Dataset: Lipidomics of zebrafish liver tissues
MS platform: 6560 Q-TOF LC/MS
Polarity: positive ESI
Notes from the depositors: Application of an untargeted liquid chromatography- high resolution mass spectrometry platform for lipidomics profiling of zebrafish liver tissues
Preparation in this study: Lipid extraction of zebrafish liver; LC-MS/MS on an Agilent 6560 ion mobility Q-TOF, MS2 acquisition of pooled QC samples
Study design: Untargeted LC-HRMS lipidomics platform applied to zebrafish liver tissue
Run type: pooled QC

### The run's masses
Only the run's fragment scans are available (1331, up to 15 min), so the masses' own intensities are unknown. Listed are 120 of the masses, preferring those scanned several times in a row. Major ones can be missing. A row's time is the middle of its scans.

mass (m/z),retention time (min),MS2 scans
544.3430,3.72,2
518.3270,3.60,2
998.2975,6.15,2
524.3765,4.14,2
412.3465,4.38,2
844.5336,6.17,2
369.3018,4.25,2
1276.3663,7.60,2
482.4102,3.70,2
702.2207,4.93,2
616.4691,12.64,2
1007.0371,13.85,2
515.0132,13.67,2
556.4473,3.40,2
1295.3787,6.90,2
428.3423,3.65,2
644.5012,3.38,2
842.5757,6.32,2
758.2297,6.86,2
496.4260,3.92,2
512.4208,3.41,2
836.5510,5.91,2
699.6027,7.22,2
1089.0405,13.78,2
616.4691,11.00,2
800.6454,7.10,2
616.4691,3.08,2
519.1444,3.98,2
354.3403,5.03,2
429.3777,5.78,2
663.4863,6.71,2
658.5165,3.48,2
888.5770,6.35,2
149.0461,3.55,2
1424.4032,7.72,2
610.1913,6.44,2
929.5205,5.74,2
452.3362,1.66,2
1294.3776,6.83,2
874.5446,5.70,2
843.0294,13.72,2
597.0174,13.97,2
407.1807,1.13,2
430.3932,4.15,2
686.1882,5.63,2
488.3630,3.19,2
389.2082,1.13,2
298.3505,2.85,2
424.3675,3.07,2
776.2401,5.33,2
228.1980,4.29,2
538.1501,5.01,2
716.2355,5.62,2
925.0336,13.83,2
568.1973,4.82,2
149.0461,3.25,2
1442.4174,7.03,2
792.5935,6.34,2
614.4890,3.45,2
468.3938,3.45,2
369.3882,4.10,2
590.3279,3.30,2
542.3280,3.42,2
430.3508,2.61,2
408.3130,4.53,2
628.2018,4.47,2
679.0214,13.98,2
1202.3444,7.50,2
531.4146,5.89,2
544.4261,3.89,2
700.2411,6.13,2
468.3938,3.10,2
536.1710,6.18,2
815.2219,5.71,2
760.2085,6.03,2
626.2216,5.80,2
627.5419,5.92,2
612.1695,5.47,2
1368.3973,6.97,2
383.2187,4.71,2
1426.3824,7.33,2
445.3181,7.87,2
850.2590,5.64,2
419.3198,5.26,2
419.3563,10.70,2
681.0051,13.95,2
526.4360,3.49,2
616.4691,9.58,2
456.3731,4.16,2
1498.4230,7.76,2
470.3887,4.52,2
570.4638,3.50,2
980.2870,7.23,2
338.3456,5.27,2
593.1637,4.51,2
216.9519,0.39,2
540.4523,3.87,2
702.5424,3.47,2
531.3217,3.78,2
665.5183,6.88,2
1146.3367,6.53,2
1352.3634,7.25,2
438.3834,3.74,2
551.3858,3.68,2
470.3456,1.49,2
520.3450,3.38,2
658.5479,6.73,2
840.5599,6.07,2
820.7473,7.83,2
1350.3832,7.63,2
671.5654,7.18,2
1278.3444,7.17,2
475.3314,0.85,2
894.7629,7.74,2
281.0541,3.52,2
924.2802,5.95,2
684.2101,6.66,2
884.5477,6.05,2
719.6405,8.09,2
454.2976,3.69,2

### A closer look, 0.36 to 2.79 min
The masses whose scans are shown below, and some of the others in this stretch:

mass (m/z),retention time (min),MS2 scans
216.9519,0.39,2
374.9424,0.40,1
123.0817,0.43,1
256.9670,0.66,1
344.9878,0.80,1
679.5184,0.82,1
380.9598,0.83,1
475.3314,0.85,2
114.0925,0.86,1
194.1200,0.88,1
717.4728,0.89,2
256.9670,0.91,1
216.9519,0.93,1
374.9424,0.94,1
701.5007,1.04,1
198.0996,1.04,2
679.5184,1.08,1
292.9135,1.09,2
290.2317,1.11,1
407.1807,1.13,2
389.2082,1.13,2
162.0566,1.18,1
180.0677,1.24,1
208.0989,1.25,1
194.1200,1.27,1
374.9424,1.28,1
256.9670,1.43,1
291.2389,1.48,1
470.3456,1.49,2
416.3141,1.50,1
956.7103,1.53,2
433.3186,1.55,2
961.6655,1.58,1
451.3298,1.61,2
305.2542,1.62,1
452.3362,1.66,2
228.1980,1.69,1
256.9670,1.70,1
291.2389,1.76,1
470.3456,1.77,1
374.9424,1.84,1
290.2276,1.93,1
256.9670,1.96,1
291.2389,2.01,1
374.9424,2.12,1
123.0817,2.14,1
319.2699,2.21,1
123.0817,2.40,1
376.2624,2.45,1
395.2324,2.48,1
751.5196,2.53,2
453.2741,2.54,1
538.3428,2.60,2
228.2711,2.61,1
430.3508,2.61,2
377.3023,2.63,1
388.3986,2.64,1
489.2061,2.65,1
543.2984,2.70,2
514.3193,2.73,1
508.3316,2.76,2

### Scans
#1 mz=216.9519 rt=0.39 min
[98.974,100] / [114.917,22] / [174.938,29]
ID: Reads as inorganic or metal-containing ion. A better scan would help confirm this.

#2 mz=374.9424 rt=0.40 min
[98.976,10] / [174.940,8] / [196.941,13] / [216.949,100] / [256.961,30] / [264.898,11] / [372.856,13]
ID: Reads as inorganic or metal-containing ion.

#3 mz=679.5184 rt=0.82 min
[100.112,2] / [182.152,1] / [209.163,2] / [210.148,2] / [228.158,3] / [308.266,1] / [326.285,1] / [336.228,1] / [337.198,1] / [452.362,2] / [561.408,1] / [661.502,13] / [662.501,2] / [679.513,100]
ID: [M+H]+ of C36H66N6O6; best candidate, uncertain: O=C1CCCCC(=O)NCCCCCCNC(=O)CCCCC(=O)NCCCCCCNC(=O)CCCCC(=O)NCCCCCCN1. A better scan would help confirm this.
Ranked candidates for C36H66N6O6 [M+H]+:
  O=C1CCCCC(=O)NCCCCCCNC(=O)CCCCC(=O)NCCCCCCNC(=O)CCCCC(=O)NCCCCCCN1 (0.51)
  other (0.49)
Peak assignments:
  100.112: C6H14N+
  210.148: C12H20NO2+
  228.158: C12H22NO3+
  308.266: C13H34N5O3+
  326.285: C23H36N+
  336.228: C18H30N3O3+
  337.198: C15H25N6O3+
  452.362: C24H46N5O3+
  661.502: C36H65N6O5+
  679.513: C36H67N6O6+ (precursor)

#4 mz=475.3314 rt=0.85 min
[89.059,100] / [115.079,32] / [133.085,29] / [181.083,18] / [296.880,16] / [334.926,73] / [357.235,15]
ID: Ion formula probably C24H44N4NaO4+. This ion alone may not settle the call.
Peak assignments:
  181.083: C8H14NaO3+

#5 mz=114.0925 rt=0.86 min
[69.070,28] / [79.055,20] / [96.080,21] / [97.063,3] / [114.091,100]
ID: Likely Caprolactam, OC1=NCCCCC1 (C6H11NO, [M+H]+).
Ranked candidates for C6H11NO [M+H]+:
  Caprolactam, OC1=NCCCCC1 (0.71)
  other (0.29)
Peak assignments:
  69.070: C5H9+
  79.055: C6H7+
  96.080: C6H10N+
  114.091: C6H12NO+ (precursor)

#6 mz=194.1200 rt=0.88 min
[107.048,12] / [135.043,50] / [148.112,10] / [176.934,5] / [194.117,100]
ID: Likely formula C11H15NO2 ([M+H]+, ion C11H16NO2+).
Ranked candidates for C11H15NO2 [M+H]+:
  2-phenyl-2-(propylamino)acetic acid, CCCNC(C(=O)O)c1ccccc1 (0.41)
  other (0.59)
Peak assignments:
  107.048: C7H7O+
  135.043: C8H7O2+
  148.112: C10H14N+
  194.117: C11H16NO2+ (precursor)

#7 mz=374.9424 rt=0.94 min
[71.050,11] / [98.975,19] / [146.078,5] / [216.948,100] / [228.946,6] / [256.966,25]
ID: Reads as inorganic or metal-containing ion.

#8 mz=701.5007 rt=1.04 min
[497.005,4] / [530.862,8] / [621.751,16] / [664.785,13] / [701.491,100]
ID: Ion formula probably C36H66N6NaO6+. This ion alone may not settle the call.

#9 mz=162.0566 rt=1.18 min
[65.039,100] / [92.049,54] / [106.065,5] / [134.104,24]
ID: Likely formula C9H7NO2 ([M+H]+, ion C9H8NO2+).
Ranked candidates for C9H7NO2 [M+H]+:
  8H-quinoline-5,7-dione, O=C1CC(=O)c2cccnc2C1 (0.21)
  8-aminochromen-4-one, Nc1cccc2c(=O)ccoc12 (0.08)
  6-amino-4H-chromen-4-one, Nc1ccc2occc(=O)c2c1 (0.04)
  other (0.67)
Peak assignments:
  65.039: C5H5+
  92.049: C6H6N+
  106.065: C7H8N+

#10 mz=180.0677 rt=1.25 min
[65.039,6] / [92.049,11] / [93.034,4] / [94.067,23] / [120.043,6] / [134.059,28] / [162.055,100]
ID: [M+H]+ of C9H9NO3; best candidate, uncertain: 3-acetamidobenzoic acid, CC(=O)Nc1cccc(C(=O)O)c1.
Ranked candidates for C9H9NO3 [M+H]+:
  3-acetamidobenzoic acid, CC(=O)Nc1cccc(C(=O)O)c1 (0.52)
  other (0.48)
Peak assignments:
  65.039: C5H5+
  92.049: C6H6N+
  134.059: C8H8NO+
  162.055: C9H8NO2+

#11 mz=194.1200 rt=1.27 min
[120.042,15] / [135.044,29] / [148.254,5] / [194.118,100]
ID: Ion formula probably C11H16NO2+. A better scan would help confirm this.
Peak assignments:
  135.044: C8H7O2+
  194.118: C11H16NO2+ (precursor)

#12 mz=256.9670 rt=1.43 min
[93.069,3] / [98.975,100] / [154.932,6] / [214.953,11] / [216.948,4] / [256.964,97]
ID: Reads as inorganic or metal-containing ion.

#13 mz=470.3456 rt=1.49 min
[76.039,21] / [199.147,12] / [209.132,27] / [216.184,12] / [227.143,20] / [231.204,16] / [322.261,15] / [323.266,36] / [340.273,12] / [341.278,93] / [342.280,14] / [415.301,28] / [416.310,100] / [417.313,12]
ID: Mass differences fit 3 H2O to 416.310. Fragments with one fitting formula: 76.039 C2H6NO2+.

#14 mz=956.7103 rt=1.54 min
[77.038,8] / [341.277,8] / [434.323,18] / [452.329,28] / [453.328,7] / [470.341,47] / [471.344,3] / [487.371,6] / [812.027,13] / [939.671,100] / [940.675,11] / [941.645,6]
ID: Mass differences fit NH3 to 939.671. Fragments with one fitting formula: 77.038 C6H5+.

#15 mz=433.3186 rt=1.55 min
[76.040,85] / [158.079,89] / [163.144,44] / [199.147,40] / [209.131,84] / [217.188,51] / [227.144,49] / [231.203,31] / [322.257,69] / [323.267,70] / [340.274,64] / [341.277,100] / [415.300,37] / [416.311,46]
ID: Unassigned.

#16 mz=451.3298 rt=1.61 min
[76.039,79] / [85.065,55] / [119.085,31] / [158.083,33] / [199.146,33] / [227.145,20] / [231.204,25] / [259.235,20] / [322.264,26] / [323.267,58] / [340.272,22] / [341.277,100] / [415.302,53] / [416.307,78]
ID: Fragments with one fitting formula: 119.085 C9H11+, 76.039 C2H6NO2+.

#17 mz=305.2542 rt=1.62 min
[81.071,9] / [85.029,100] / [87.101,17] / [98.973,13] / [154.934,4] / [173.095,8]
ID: Fragments with one fitting formula: 85.029 C4H5O2+, 81.071 C6H9+.

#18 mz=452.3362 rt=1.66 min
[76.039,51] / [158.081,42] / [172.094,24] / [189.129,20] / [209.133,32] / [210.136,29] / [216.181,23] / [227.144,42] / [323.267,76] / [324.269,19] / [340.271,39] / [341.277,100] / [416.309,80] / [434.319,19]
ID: Mass differences fit 2 H2O to 416.309. Fragments with one fitting formula: 158.081 C7H12NO3+, 76.039 C2H6NO2+.

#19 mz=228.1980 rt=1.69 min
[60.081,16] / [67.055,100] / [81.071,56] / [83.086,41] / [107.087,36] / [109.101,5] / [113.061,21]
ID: Likely formula C13H25NO2 ([M+H]+, ion C13H26NO2+).
Peak assignments:
  60.081: C3H10N+
  67.055: C5H7+
  83.086: C6H11+
  109.101: C8H13+

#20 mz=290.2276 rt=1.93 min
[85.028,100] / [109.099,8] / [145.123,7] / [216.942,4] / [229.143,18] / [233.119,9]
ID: Fragments with one fitting formula: 85.028 C4H5O2+.

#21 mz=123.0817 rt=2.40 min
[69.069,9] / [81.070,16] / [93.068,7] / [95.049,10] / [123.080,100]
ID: Likely formula C8H10O ([M+H]+, ion C8H11O+).
Ranked candidates for C8H10O [M+H]+:
  3-methylbicyclo[3.2.0]hept-3-en-6-one, CC1=CC2C(=O)CC2C1 (0.24)
  5-methylbicyclo[3.2.0]hept-3-en-6-one, CC12C=CCC1CC2=O (0.12)
  bicyclo[4.2.0]oct-4-en-7-one, O=C1CC2CCC=CC12 (0.12)
  7-methylbicyclo[3.1.1]hept-2-en-6-one, CC1C2C=CCC1C2=O (0.07)
  4-methylidenebicyclo[3.2.0]heptan-6-one, C=C1CCC2CC(=O)C12 (0.06)
  other (0.39)
Peak assignments:
  69.069: C5H9+
  81.070: C6H9+
  95.049: C6H7O+
  123.080: C8H11O+ (precursor)

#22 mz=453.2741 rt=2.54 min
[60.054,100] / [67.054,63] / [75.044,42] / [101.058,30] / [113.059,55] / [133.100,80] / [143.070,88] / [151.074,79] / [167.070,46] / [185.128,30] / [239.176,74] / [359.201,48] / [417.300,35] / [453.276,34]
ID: Fragments with one fitting formula: 75.044 C3H7O2+, 67.054 C5H7+.

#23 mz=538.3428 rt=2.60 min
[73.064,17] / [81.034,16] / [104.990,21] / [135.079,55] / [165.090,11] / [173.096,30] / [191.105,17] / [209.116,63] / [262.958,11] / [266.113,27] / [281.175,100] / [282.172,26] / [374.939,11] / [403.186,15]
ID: Likely formula C29H44O8 ([M+NH4]+, ion C29H48NO8+). Class: Benzene and substituted derivatives.
Ranked candidates for C29H44O8 [M+NH4]+:
  COCC(C)OCC(O)COc1ccc(C(C)(C)c2ccc(OCC(O)COC(C)COC)cc2)cc1 (in silico) (0.20)
  other (0.80)
Peak assignments:
  73.064: C4H9O+
  81.034: C5H5O+
  135.079: C9H11O+
  165.090: C10H13O2+
  173.096: C12H13O+
  191.105: C12H15O2+
  281.175: C16H25O4+

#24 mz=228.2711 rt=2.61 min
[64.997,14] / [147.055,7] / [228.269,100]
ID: Ion formula probably C15H34N+. A better scan would help confirm this.

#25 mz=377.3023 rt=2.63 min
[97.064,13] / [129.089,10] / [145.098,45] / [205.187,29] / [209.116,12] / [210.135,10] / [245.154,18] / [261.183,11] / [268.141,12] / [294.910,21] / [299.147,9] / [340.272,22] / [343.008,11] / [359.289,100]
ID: Mass differences fit H2O to 359.289. Tentative formulas, best first: C19H41N2O5+, score 0.43.

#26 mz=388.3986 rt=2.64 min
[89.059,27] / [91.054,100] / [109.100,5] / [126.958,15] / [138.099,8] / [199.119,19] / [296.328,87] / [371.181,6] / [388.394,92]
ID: Composition C27H50N+; not identified further. A better scan would help confirm this.

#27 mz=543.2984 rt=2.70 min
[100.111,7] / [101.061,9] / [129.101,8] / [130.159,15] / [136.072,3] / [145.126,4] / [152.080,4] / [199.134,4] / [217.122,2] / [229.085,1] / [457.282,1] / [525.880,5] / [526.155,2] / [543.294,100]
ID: Fragments with one fitting formula: 130.159 C8H20N+, 100.111 C6H14N+.

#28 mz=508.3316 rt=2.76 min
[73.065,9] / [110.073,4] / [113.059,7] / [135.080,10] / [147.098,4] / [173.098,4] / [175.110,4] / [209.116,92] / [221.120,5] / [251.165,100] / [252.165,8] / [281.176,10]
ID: Likely formula C28H42O7 ([M+NH4]+, ion C28H46NO7+). Class: Benzene and substituted derivatives.
Peak assignments:
  73.065: C4H9O+
  113.059: C6H9O2+
  135.080: C9H11O+
  209.116: C12H17O3+
  251.165: C15H23O3+
  281.176: C16H25O4+

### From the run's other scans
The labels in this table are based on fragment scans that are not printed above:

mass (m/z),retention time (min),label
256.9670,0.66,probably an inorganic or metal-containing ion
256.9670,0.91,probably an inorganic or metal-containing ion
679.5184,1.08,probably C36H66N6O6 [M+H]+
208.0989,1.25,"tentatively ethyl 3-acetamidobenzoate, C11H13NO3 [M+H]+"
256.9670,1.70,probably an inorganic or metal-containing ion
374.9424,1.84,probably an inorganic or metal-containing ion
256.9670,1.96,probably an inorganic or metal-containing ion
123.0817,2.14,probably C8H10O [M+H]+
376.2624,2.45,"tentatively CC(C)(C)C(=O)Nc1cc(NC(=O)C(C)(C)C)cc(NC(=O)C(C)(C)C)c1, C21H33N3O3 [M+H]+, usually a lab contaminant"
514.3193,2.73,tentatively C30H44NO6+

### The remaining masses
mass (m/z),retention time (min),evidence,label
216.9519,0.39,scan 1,probably an inorganic or metal-containing ion
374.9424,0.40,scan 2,probably an inorganic or metal-containing ion
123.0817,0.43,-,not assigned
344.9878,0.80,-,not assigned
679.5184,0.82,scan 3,"tentatively O=C1CCCCC(=O)NCCCCCCNC(=O)CCCCC(=O)NCCCCCCNC(=O)CCCCC(=O)NCCCCCCN1, C36H66N6O6 [M+H]+, usually a lab contaminant"
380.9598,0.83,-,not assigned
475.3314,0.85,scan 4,tentatively C24H44N4NaO4+
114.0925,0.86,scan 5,"likely Caprolactam, C6H11NO [M+H]+, usually a lab contaminant"
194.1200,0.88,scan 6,probably C11H15NO2 [M+H]+
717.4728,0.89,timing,"probably [M+K]+ of the molecule that gives 679.5184 (C36H66N6O6), usually a lab contaminant"
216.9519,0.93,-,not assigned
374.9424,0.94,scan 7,probably an inorganic or metal-containing ion
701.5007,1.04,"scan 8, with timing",probably [M+Na]+ of the molecule that gives 679.5184 (C36H66N6O6)
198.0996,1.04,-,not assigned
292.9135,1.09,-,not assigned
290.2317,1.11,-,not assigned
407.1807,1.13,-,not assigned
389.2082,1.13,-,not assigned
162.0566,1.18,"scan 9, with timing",probably [M+H-H2O]+ of the molecule that gives 180.0677 (tentatively 3-acetamidobenzoic acid)
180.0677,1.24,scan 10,"tentatively 3-acetamidobenzoic acid, C9H9NO3 [M+H]+"
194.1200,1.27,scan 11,tentatively C11H16NO2+
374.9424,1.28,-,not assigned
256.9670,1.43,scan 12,probably an inorganic or metal-containing ion
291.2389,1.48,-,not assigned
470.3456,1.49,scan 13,not assigned
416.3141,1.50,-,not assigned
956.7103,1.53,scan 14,not assigned
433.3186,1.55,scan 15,not assigned
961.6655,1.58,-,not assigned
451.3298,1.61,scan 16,not assigned
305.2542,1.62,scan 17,not assigned
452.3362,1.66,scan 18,not assigned
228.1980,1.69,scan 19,probably C13H25NO2 [M+H]+
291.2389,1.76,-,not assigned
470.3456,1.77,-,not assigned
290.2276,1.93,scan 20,not assigned
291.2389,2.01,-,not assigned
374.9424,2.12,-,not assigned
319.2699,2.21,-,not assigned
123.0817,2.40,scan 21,probably C8H10O [M+H]+
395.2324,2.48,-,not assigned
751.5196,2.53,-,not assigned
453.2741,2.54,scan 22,not assigned
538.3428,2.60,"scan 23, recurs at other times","probably C29H44O8 [M+NH4]+ (perhaps background, or a peak's tail)"
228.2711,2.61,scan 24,tentatively C15H34N+
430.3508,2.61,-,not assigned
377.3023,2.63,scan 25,not assigned
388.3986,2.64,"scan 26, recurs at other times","probably C27H50N+ (perhaps background, or a peak's tail)"
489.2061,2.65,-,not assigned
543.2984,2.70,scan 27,not assigned
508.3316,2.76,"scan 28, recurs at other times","probably C28H42O7 [M+NH4]+ (perhaps background, or a peak's tail)"

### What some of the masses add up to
- At 0.82 min, 2 masses probably come from one molecule, tentatively O=C1CCCCC(=O)NCCCCCCNC(=O)CCCCC(=O)NCCCCCCNC(=O)CCCCC(=O)NCCCCCCN1 (C36H66N6O6), usually a lab contaminant: 679.5184 [M+H]+ and 717.4728 [M+K]+.
- At 1.08 min, 2 masses probably come from one molecule, C36H66N6O6: 679.5184 [M+H]+ and 701.5007 [M+Na]+.
- At 1.24 min, 2 masses probably come from one molecule, tentatively 3-acetamidobenzoic acid (C9H9NO3): 180.0677 [M+H]+ and 162.0566 [M+H-H2O]+.